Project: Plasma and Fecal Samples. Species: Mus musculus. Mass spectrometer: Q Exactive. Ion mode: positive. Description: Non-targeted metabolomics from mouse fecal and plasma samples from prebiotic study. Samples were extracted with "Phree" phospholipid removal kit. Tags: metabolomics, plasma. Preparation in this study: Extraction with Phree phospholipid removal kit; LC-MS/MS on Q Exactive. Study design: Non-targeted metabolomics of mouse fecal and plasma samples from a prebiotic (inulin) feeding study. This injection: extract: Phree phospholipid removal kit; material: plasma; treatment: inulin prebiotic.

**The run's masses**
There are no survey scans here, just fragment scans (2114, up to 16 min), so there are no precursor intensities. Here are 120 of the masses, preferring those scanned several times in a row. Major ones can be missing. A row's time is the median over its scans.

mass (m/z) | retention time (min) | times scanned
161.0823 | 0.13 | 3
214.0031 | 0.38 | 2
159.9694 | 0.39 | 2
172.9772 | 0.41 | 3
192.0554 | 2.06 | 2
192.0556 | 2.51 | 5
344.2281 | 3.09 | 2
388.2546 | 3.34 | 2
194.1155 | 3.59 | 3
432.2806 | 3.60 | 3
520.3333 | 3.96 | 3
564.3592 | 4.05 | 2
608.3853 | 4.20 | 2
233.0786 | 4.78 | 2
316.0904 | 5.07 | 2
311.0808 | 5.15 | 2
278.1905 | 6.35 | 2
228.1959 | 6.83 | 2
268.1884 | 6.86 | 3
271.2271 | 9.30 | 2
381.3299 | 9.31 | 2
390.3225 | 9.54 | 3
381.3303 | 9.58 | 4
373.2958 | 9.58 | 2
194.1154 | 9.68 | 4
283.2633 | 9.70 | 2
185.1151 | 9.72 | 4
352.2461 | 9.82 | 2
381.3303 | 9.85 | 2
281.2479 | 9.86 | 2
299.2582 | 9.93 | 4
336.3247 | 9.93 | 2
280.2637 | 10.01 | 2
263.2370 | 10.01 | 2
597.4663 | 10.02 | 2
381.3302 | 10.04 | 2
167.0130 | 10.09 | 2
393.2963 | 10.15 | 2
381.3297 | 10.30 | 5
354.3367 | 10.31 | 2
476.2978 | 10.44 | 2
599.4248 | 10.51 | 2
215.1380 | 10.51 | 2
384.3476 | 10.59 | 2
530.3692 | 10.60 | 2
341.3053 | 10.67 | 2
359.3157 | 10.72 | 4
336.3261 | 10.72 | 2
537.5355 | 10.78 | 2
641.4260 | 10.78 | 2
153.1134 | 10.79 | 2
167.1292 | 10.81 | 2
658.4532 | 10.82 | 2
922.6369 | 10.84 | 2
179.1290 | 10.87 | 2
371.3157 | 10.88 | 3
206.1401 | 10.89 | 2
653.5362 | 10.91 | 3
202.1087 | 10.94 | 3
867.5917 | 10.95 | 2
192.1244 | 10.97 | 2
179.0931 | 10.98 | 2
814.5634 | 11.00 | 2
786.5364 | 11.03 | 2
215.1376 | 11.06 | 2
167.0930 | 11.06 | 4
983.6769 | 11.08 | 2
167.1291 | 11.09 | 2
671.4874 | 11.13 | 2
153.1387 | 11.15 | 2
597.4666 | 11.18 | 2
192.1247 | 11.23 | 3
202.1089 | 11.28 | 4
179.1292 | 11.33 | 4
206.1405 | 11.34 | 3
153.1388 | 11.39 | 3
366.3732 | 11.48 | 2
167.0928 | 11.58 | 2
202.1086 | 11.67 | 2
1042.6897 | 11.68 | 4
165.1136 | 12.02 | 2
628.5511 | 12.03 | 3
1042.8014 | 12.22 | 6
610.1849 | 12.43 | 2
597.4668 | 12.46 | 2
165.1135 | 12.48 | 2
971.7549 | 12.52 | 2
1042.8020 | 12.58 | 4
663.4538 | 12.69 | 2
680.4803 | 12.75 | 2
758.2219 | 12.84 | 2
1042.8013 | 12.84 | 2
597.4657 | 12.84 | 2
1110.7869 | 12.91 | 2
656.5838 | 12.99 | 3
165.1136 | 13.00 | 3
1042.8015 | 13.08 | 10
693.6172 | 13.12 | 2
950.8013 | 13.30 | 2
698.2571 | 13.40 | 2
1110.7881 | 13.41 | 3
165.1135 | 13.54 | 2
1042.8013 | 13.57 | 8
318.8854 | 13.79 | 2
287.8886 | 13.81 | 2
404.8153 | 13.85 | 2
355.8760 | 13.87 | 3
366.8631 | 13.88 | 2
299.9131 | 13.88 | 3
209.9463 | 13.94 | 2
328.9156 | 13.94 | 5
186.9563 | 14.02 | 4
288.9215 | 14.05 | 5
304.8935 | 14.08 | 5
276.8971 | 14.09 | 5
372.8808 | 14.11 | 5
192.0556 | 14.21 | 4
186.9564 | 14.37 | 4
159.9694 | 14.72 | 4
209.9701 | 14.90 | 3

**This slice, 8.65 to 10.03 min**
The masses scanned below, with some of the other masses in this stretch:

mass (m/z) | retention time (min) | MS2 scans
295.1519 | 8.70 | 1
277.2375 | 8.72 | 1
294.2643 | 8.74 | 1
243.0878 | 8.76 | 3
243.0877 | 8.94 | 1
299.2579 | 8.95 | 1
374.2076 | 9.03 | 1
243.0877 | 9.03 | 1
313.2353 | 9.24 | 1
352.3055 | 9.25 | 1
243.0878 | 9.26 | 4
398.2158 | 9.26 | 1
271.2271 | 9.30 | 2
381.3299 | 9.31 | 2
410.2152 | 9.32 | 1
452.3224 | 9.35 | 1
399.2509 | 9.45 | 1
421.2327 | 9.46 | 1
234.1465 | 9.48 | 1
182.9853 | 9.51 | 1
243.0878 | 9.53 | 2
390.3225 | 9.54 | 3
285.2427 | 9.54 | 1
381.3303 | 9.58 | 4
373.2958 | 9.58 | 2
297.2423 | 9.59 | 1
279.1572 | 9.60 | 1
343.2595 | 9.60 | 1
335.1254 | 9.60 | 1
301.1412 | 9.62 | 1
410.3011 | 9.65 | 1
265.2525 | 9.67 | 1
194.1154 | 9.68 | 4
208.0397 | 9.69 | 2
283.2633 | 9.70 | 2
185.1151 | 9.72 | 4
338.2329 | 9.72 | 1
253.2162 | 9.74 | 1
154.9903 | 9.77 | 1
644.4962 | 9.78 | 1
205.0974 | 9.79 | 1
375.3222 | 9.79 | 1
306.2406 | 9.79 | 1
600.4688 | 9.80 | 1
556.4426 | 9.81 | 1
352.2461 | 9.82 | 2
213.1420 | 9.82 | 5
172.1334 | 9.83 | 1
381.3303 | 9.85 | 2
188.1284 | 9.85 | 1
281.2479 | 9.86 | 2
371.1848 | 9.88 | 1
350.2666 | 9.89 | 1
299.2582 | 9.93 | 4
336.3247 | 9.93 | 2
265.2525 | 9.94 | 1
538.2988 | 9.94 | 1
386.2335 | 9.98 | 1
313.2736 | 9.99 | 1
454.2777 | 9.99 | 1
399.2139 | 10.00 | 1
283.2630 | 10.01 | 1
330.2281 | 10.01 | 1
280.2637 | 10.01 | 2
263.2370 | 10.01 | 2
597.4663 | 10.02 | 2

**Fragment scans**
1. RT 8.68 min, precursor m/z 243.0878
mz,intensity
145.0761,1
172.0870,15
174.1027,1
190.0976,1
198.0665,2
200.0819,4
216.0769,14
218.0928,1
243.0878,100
[M+H]+, C12H10N4O2, Cc1cc2nc3[nH]c(=O)[nH]c(=O)c3nc2cc1C, lumichrome [level 2].
Peak assignments: 172.0870 = C10H10N3+ loss of C2HNO2; 198.0665 = C11H8N3O+ loss of CH3NO; 200.0819 = C11H10N3O+ loss of HNCO; 216.0769 = C11H10N3O2+ loss of HCN; 243.0878 = C12H11N4O2+ (precursor)

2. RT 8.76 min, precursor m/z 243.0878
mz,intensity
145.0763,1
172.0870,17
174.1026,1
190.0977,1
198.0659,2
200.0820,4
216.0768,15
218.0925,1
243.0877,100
[M+H]+ of lumichrome (C12H10N4O2); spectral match. Cc1cc2nc3[nH]c(=O)[nH]c(=O)c3nc2cc1C.
Peak assignments: 172.0870 = C10H10N3+ loss of C2HNO2; 198.0659 = C11H8N3O+ loss of CH3NO; 200.0820 = C11H10N3O+ loss of HNCO; 216.0768 = C11H10N3O2+ loss of HCN; 243.0877 = C12H11N4O2+ (precursor)

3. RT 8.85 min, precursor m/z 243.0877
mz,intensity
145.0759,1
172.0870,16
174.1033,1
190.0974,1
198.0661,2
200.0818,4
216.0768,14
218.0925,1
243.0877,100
[M+H]+, C12H10N4O2, Cc1cc2nc3[nH]c(=O)[nH]c(=O)c3nc2cc1C, lumichrome [level 2].
Peak assignments: 172.0870 = C10H10N3+ loss of C2HNO2; 198.0661 = C11H8N3O+ loss of CH3NO; 200.0818 = C11H10N3O+ loss of HNCO; 216.0768 = C11H10N3O2+ loss of HCN; 243.0877 = C12H11N4O2+ (precursor)

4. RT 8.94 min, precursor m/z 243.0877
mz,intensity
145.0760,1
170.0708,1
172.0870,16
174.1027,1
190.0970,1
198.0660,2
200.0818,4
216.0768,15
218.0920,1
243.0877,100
Neutral formula C12H10N4O2 ([M+H]+); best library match lumichrome, SMILES Cc1cc2nc3[nH]c(=O)[nH]c(=O)c3nc2cc1C.
Peak assignments: 172.0870 = C10H10N3+ loss of C2HNO2; 198.0660 = C11H8N3O+ loss of CH3NO; 200.0818 = C11H10N3O+ loss of HNCO; 216.0768 = C11H10N3O2+ loss of HCN; 243.0877 = C12H11N4O2+ (precursor)

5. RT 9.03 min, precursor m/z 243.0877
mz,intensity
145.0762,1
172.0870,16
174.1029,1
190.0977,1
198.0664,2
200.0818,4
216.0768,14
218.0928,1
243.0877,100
Neutral formula C12H10N4O2 ([M+H]+); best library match lumichrome, SMILES Cc1cc2nc3[nH]c(=O)[nH]c(=O)c3nc2cc1C.
Peak assignments: 172.0870 = C10H10N3+ loss of C2HNO2; 198.0664 = C11H8N3O+ loss of CH3NO; 200.0818 = C11H10N3O+ loss of HNCO; 216.0768 = C11H10N3O2+ loss of HCN; 243.0877 = C12H11N4O2+ (precursor)

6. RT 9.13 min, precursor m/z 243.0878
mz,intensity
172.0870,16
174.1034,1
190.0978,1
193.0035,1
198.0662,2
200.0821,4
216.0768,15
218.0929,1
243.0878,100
Level 2: lumichrome | C12H10N4O2 | [M+H]+ | Cc1cc2nc3[nH]c(=O)[nH]c(=O)c3nc2cc1C.
Peak assignments: 172.0870 = C10H10N3+ loss of C2HNO2; 198.0662 = C11H8N3O+ loss of CH3NO; 200.0821 = C11H10N3O+ loss of HNCO; 216.0768 = C11H10N3O2+ loss of HCN; 243.0878 = C12H11N4O2+ (precursor)

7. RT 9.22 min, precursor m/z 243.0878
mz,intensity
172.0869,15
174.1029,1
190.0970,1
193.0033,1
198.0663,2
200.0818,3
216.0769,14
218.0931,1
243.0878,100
Level 2: lumichrome | C12H10N4O2 | [M+H]+ | Cc1cc2nc3[nH]c(=O)[nH]c(=O)c3nc2cc1C.
Peak assignments: 172.0869 = C10H10N3+ loss of C2HNO2; 198.0663 = C11H8N3O+ loss of CH3NO; 200.0818 = C11H10N3O+ loss of HNCO; 216.0769 = C11H10N3O2+ loss of HCN; 243.0878 = C12H11N4O2+ (precursor)

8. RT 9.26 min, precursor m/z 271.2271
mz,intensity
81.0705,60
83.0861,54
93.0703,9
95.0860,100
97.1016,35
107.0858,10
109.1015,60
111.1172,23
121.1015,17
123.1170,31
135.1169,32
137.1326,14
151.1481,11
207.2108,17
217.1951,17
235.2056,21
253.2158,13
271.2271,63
Likely formula C16H30O3 ([M+H]+, ion C16H31O3+).
Peak assignments: 81.0705 = C6H9+ loss of C10H22O3; 83.0861 = C6H11+ loss of C10H20O3; 93.0703 = C7H9+; 95.0860 = C7H11+ loss of C9H20O3; 97.1016 = C7H13+ loss of C9H18O3; 107.0858 = C8H11+; 109.1015 = C8H13+ loss of C8H18O3; 111.1172 = C8H15+ loss of C8H16O3; 121.1015 = C9H13+; 123.1170 = C9H15+ loss of C7H16O3; 135.1169 = C10H15+; 137.1326 = C10H17+ loss of C6H14O3; 151.1481 = C11H19+ loss of C5H12O3; 207.2108 = C15H27+ loss of CH2O2 + H2O; 217.1951 = C16H25+ loss of 3 H2O; 235.2056 = C16H27O+ loss of 2 H2O; 271.2271 = C16H31O3+ (precursor)

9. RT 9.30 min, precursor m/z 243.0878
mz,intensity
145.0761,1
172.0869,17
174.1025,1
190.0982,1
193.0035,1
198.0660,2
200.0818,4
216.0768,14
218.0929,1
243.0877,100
Putatively lumichrome (C12H10N4O2, [M+H]+): Cc1cc2nc3[nH]c(=O)[nH]c(=O)c3nc2cc1C.
Peak assignments: 172.0869 = C10H10N3+ loss of C2HNO2; 198.0660 = C11H8N3O+ loss of CH3NO; 200.0818 = C11H10N3O+ loss of HNCO; 216.0768 = C11H10N3O2+ loss of HCN; 243.0877 = C12H11N4O2+ (precursor)

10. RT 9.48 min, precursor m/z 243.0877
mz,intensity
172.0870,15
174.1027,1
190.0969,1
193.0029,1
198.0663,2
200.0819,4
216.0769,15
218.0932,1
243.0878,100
[M+H]+, C12H10N4O2, c1(=O)[nH]c(=O)[nH]c2nc3cc(C)c(C)cc3nc12, lumichrome [level 2].
Peak assignments: 172.0870 = C10H10N3+ loss of C2HNO2; 198.0663 = C11H8N3O+ loss of CH3NO; 200.0819 = C11H10N3O+ loss of HNCO; 216.0769 = C11H10N3O2+ loss of HCN; 243.0878 = C12H11N4O2+ (precursor)

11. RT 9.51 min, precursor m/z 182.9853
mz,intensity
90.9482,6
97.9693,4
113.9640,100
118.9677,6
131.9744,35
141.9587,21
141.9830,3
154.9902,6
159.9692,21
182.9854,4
Reads as inorganic or metal-containing ion.

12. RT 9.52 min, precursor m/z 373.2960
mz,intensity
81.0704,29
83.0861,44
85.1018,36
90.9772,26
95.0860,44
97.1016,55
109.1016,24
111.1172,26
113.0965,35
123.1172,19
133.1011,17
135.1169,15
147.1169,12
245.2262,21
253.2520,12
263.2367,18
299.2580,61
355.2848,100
Likely formula C21H40O5 ([M+H]+, ion C21H41O5+).
Peak assignments: 81.0704 = C6H9+; 83.0861 = C6H11+; 85.1018 = C6H13+; 95.0860 = C7H11+; 97.1016 = C7H13+; 109.1016 = C8H13+; 111.1172 = C8H15+; 113.0965 = C7H13O+; 123.1172 = C9H15+; 133.1011 = C10H13+; 135.1169 = C10H15+; 147.1169 = C11H15+; 245.2262 = C18H29+; 299.2580 = C18H35O3+ loss of C3H6O2; 355.2848 = C21H39O4+ loss of H2O

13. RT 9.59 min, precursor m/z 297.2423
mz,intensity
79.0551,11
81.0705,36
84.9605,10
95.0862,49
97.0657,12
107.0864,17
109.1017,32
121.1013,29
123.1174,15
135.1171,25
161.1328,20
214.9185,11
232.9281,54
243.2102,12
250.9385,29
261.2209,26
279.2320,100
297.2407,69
Precursor loses H2O to 279.2320, 2 H2O to 261.2209, 3 H2O to 243.2102.

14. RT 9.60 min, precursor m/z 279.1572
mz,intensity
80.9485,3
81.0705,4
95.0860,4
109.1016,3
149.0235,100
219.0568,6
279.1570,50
Tentative composition C14H24NaO4+. This scan alone may not settle the call.

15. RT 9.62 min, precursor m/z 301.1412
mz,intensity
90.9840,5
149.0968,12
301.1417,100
[M+Na]+ of C16H22O4; a weak lead is 2-O-butan-2-yl 1-O-butyl benzene-1,2-dicarboxylate, CCCCOC(=O)c1ccccc1C(=O)OC(C)CC or something close to it. Another ion of the same compound would help confirm this.
Peak assignments: 149.0968 = C10H13O+ loss of C6H9NaO3; 301.1417 = C16H22NaO4+ (precursor)

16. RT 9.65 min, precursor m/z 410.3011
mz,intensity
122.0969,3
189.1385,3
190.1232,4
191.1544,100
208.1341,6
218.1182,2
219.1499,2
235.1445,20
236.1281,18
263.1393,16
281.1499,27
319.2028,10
Likely formula C22H36N2O4 ([M+NH4]+, ion C22H40N3O4+).
Peak assignments: 190.1232 = C12H16NO+; 191.1544 = C12H19N2+; 208.1341 = C12H18NO2+; 235.1445 = C13H19N2O2+ loss of C9H21NO2; 236.1281 = C13H18NO3+ loss of C9H22N2O; 281.1499 = C14H21N2O4+ loss of C8H19N

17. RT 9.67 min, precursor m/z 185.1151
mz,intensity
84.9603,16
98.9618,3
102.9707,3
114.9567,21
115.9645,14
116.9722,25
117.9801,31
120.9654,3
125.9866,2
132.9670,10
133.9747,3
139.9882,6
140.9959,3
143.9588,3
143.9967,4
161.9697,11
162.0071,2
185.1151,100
Reads as inorganic or metal-containing ion.

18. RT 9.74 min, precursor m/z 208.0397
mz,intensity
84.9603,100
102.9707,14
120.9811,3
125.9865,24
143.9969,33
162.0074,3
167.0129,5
Probably not a sample metabolite as such: calcium adduct ion, CaC7H10N3O2+.

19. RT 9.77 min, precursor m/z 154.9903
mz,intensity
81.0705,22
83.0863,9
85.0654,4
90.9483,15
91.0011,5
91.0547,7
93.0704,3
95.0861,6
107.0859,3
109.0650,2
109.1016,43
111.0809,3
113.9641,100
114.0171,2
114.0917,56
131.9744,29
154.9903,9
Probably not a sample metabolite as such: iron adduct ion, FeC4H7N2O+.

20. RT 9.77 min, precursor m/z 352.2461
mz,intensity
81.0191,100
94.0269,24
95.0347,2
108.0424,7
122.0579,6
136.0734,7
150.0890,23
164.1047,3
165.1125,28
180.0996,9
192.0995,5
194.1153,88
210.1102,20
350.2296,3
Likely formula C18H35NO4 ([M+Na]+, ion C18H35NNaO4+).
Peak assignments: 94.0269 = C3H5NNaO+; 108.0424 = C4H7NNaO+; 122.0579 = C5H9NNaO+; 136.0734 = C6H11NNaO+; 150.0890 = C7H13NNaO+; 165.1125 = C7H17O4+ loss of C11H18NNa; 180.0996 = C8H15NNaO2+ loss of C10H20O2; 192.0995 = C9H15NNaO2+ loss of C9H20O2; 194.1153 = C9H17NNaO2+ loss of C9H18O2; 210.1102 = C9H17NNaO3+ loss of C9H18O
Ranked candidates for C18H35NO4 [M+Na]+: CCCCCCCCC1OOC(CCCCCCCC(N)=O)O1 (in silico), p=0.19; other, p=0.81

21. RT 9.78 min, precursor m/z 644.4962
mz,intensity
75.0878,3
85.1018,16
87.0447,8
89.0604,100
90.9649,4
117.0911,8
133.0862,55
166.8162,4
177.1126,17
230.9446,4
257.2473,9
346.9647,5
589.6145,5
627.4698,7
[M+NH4]+ of C32H66O11; a weak lead is CCCCCCCCCCCCOCCOCCOCCOCCOCCOCCOCCOCCOCCOCCO or something close to it. Class: Organooxygen compounds.
Peak assignments: 85.1018 = C6H13+; 87.0447 = C4H7O2+; 89.0604 = C4H9O2+; 117.0911 = C6H13O2+; 133.0862 = C6H13O3+; 177.1126 = C8H17O4+; 257.2473 = C16H33O2+; 627.4698 = C32H67O11+ loss of NH3

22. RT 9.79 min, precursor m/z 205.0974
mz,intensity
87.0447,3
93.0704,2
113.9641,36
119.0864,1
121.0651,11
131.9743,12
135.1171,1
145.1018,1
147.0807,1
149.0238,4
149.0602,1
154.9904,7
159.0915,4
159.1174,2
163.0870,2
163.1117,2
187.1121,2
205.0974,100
Tentative composition C11H13N2O2+. This spectrum alone may not be enough to confirm it.

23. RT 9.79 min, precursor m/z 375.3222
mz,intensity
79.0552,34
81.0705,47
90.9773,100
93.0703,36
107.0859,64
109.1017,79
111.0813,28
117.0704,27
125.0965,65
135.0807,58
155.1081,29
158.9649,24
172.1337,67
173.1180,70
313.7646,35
Tentative composition C20H43N2O4+. Another ion of the same compound would help confirm this.
Peak assignments: 79.0552 = C6H7+; 81.0705 = C6H9+; 93.0703 = C7H9+; 107.0859 = C8H11+; 109.1017 = C8H13+; 111.0813 = C7H11O+; 117.0704 = C9H9+; 125.0965 = C8H13O+; 135.0807 = C9H11O+; 155.1081 = C9H15O2+; 172.1337 = C9H18NO2+; 173.1180 = C9H17O3+

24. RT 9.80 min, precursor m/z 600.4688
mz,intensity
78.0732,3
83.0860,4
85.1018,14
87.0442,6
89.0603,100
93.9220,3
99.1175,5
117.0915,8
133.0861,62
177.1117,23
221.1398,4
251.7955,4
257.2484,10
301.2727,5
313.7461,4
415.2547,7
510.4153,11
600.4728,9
[M+NH4]+ of C30H62O10; probably Polidocanol, CCCCCCCCCCCCOCCOCCOCCOCCOCCOCCOCCOCCOCCO or a near isomer. Class: Organooxygen compounds.
Peak assignments: 83.0860 = C6H11+; 85.1018 = C6H13+; 87.0442 = C4H7O2+; 89.0603 = C4H9O2+; 99.1175 = C7H15+; 117.0915 = C6H13O2+; 133.0861 = C6H13O3+; 177.1117 = C8H17O4+; 221.1398 = C10H21O5+; 257.2484 = C16H33O2+; 415.2547 = C18H39O10+ loss of C12H27N; 510.4153 = C30H56NO5+; 600.4728 = C30H66NO10+ (precursor)

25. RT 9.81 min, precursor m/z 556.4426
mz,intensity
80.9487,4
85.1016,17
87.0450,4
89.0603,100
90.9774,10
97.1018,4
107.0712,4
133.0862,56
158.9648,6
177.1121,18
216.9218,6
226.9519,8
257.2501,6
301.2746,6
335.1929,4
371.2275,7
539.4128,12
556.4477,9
[M+NH4]+ of C28H58O9; a weak lead is Octaethylene glycol monododecyl ether, CCCCCCCCCCCCOCCOCCOCCOCCOCCOCCOCCOCCO or something close to it. Class: Organooxygen compounds.
Peak assignments: 85.1016 = C6H13+; 89.0603 = C4H9O2+; 133.0862 = C6H13O3+; 177.1121 = C8H17O4+; 301.2746 = C18H37O3+; 371.2275 = C16H35O9+ loss of C12H27N; 556.4477 = C28H62NO9+ (precursor)

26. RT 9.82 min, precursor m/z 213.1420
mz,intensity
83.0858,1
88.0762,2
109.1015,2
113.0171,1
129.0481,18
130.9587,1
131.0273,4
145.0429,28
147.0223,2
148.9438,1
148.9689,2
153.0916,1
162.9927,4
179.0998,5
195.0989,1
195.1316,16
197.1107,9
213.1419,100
Precursor loses H2O to 195.1316.

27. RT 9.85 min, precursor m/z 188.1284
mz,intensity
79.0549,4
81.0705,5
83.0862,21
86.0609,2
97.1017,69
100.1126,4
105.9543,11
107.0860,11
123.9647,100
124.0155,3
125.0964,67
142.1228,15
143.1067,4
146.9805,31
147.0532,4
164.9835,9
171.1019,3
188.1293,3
Composition C9H18NO3+; not identified further.
Peak assignments: 79.0549 = C6H7+; 81.0705 = C6H9+ loss of C3H9NO3; 83.0862 = C6H11+ loss of C3H7NO3; 97.1017 = C7H13+ loss of C2H5NO3; 107.0860 = C8H11+; 125.0964 = C8H13O+ loss of CH5NO2; 142.1228 = C8H16NO+ loss of CH2O2; 143.1067 = C8H15O2+ loss of CH3NO; 188.1293 = C9H18NO3+ (precursor)

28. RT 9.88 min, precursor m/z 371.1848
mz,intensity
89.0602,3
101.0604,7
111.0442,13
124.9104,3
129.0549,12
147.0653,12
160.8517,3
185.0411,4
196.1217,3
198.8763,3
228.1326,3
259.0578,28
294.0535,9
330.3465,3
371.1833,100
Unassigned.

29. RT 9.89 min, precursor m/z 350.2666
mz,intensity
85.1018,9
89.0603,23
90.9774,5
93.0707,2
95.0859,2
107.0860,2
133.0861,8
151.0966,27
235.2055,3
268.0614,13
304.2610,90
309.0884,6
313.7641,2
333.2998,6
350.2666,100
Precursor loses CH2O2 to 304.2610.

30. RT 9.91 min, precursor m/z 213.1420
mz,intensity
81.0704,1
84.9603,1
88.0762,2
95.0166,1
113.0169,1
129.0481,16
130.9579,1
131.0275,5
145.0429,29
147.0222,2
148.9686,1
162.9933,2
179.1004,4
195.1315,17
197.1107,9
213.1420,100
Precursor loses H2O to 195.1315.

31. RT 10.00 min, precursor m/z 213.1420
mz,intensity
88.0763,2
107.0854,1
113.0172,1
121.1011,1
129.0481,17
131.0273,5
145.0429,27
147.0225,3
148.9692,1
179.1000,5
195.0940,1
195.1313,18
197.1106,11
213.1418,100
Precursor loses H2O to 195.1313.

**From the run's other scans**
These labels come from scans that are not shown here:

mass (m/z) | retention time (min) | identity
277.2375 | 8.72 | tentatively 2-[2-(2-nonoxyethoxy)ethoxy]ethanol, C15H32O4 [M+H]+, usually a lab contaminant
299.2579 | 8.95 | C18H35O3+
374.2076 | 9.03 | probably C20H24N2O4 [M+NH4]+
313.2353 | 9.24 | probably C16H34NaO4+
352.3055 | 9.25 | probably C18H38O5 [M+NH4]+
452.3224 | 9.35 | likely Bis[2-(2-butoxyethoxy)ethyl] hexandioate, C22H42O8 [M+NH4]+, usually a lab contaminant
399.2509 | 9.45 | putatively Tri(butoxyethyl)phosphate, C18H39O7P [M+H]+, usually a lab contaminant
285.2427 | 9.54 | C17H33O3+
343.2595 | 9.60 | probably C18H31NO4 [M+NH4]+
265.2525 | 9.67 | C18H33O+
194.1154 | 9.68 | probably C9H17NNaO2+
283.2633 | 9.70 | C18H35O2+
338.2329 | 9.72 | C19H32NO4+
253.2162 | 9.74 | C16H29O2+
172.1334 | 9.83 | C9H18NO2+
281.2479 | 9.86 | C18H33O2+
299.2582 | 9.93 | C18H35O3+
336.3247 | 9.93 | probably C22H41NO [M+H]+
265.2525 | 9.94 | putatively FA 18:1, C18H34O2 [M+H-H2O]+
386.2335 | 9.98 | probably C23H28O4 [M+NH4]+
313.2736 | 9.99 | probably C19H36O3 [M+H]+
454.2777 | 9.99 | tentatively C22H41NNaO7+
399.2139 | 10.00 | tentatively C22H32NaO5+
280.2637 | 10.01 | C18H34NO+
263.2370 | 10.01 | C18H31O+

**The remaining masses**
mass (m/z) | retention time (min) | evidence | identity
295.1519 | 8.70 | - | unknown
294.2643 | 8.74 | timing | probably [M+NH4]+ of the molecule that gives 277.2375 (tentatively 2-[2-(2-nonoxyethoxy)ethoxy]ethanol), usually a lab contaminant
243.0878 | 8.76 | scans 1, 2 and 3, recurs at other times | putatively lumichrome, C12H10N4O2 [M+H]+ (perhaps background, or a peak's tail)
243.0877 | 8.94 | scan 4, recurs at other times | putatively lumichrome, C12H10N4O2 [M+H]+ (perhaps background, or a peak's tail)
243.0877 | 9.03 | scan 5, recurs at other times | putatively lumichrome, C12H10N4O2 [M+H]+ (perhaps background, or a peak's tail)
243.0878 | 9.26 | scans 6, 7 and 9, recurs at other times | putatively lumichrome, C12H10N4O2 [M+H]+ (perhaps background, or a peak's tail)
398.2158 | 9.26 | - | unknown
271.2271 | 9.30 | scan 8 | probably C16H30O3 [M+H]+
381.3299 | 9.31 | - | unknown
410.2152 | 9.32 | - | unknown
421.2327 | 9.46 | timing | probably [M+Na]+ of the molecule that gives 399.2509 (putatively Tri(butoxyethyl)phosphate), usually a lab contaminant
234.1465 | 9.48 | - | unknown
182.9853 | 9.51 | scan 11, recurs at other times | probably an inorganic or metal-containing ion (perhaps background, or a peak's tail)
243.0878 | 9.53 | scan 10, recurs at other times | putatively lumichrome, C12H10N4O2 [M+H]+ (perhaps background, or a peak's tail)
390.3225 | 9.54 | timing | probably [M+NH4]+ of the molecule that gives 373.2958 (C21H40O5)
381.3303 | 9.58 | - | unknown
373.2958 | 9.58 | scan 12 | probably C21H40O5 [M+H]+
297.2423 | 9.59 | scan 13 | unknown
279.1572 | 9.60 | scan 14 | tentatively C14H24NaO4+
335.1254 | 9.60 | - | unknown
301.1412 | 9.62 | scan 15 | tentatively 2-O-butan-2-yl 1-O-butyl benzene-1,2-dicarboxylate or an isomer, C16H22O4 [M+Na]+, usually a lab contaminant
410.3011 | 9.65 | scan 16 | probably C22H36N2O4 [M+NH4]+
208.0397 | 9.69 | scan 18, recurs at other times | probably a calcium adduct ion (perhaps background, or a peak's tail)
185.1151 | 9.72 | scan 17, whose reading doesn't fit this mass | unknown
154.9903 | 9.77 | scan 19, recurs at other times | probably an iron adduct ion (perhaps background, or a peak's tail)
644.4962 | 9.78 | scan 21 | tentatively CCCCCCCCCCCCOCCOCCOCCOCCOCCOCCOCCOCCOCCOCCO or an isomer, C32H66O11 [M+NH4]+, usually a lab contaminant
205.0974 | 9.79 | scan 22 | tentatively C11H13N2O2+
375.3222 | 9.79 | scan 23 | tentatively C20H43N2O4+
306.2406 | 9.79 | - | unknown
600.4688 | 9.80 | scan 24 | likely Polidocanol or an isomer, C30H62O10 [M+NH4]+, usually a lab contaminant
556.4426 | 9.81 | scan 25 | tentatively Octaethylene glycol monododecyl ether or an isomer, C28H58O9 [M+NH4]+, usually a lab contaminant
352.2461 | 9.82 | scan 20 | probably C18H35NO4 [M+Na]+
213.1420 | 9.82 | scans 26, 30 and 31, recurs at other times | unknown (perhaps background, or a peak's tail)
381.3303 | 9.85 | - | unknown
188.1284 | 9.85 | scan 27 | C9H18NO3+
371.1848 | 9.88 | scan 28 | unknown
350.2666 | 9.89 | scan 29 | unknown
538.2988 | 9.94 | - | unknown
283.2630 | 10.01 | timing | probably [M+H]+ of the molecule that gives 265.2525 (putatively FA 18:1)
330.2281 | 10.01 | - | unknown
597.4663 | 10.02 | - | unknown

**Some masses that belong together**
- At 8.72 min, 2 masses probably come from one molecule, tentatively 2-[2-(2-nonoxyethoxy)ethoxy]ethanol (C15H32O4), usually a lab contaminant: 277.2375 [M+H]+ and 294.2643 [M+NH4]+.
- At 9.45 min, 2 masses probably come from one molecule, putatively Tri(butoxyethyl)phosphate (C18H39O7P), usually a lab contaminant: 399.2509 [M+H]+ and 421.2327 [M+Na]+.
- At 9.58 min, 2 masses probably come from one molecule, C21H40O5: 373.2958 [M+H]+ and 390.3225 [M+NH4]+.
- At 9.94 min, 2 masses probably come from one molecule, putatively FA 18:1 (C18H34O2): 265.2525 [M+H-H2O]+ and 283.2630 [M+H]+.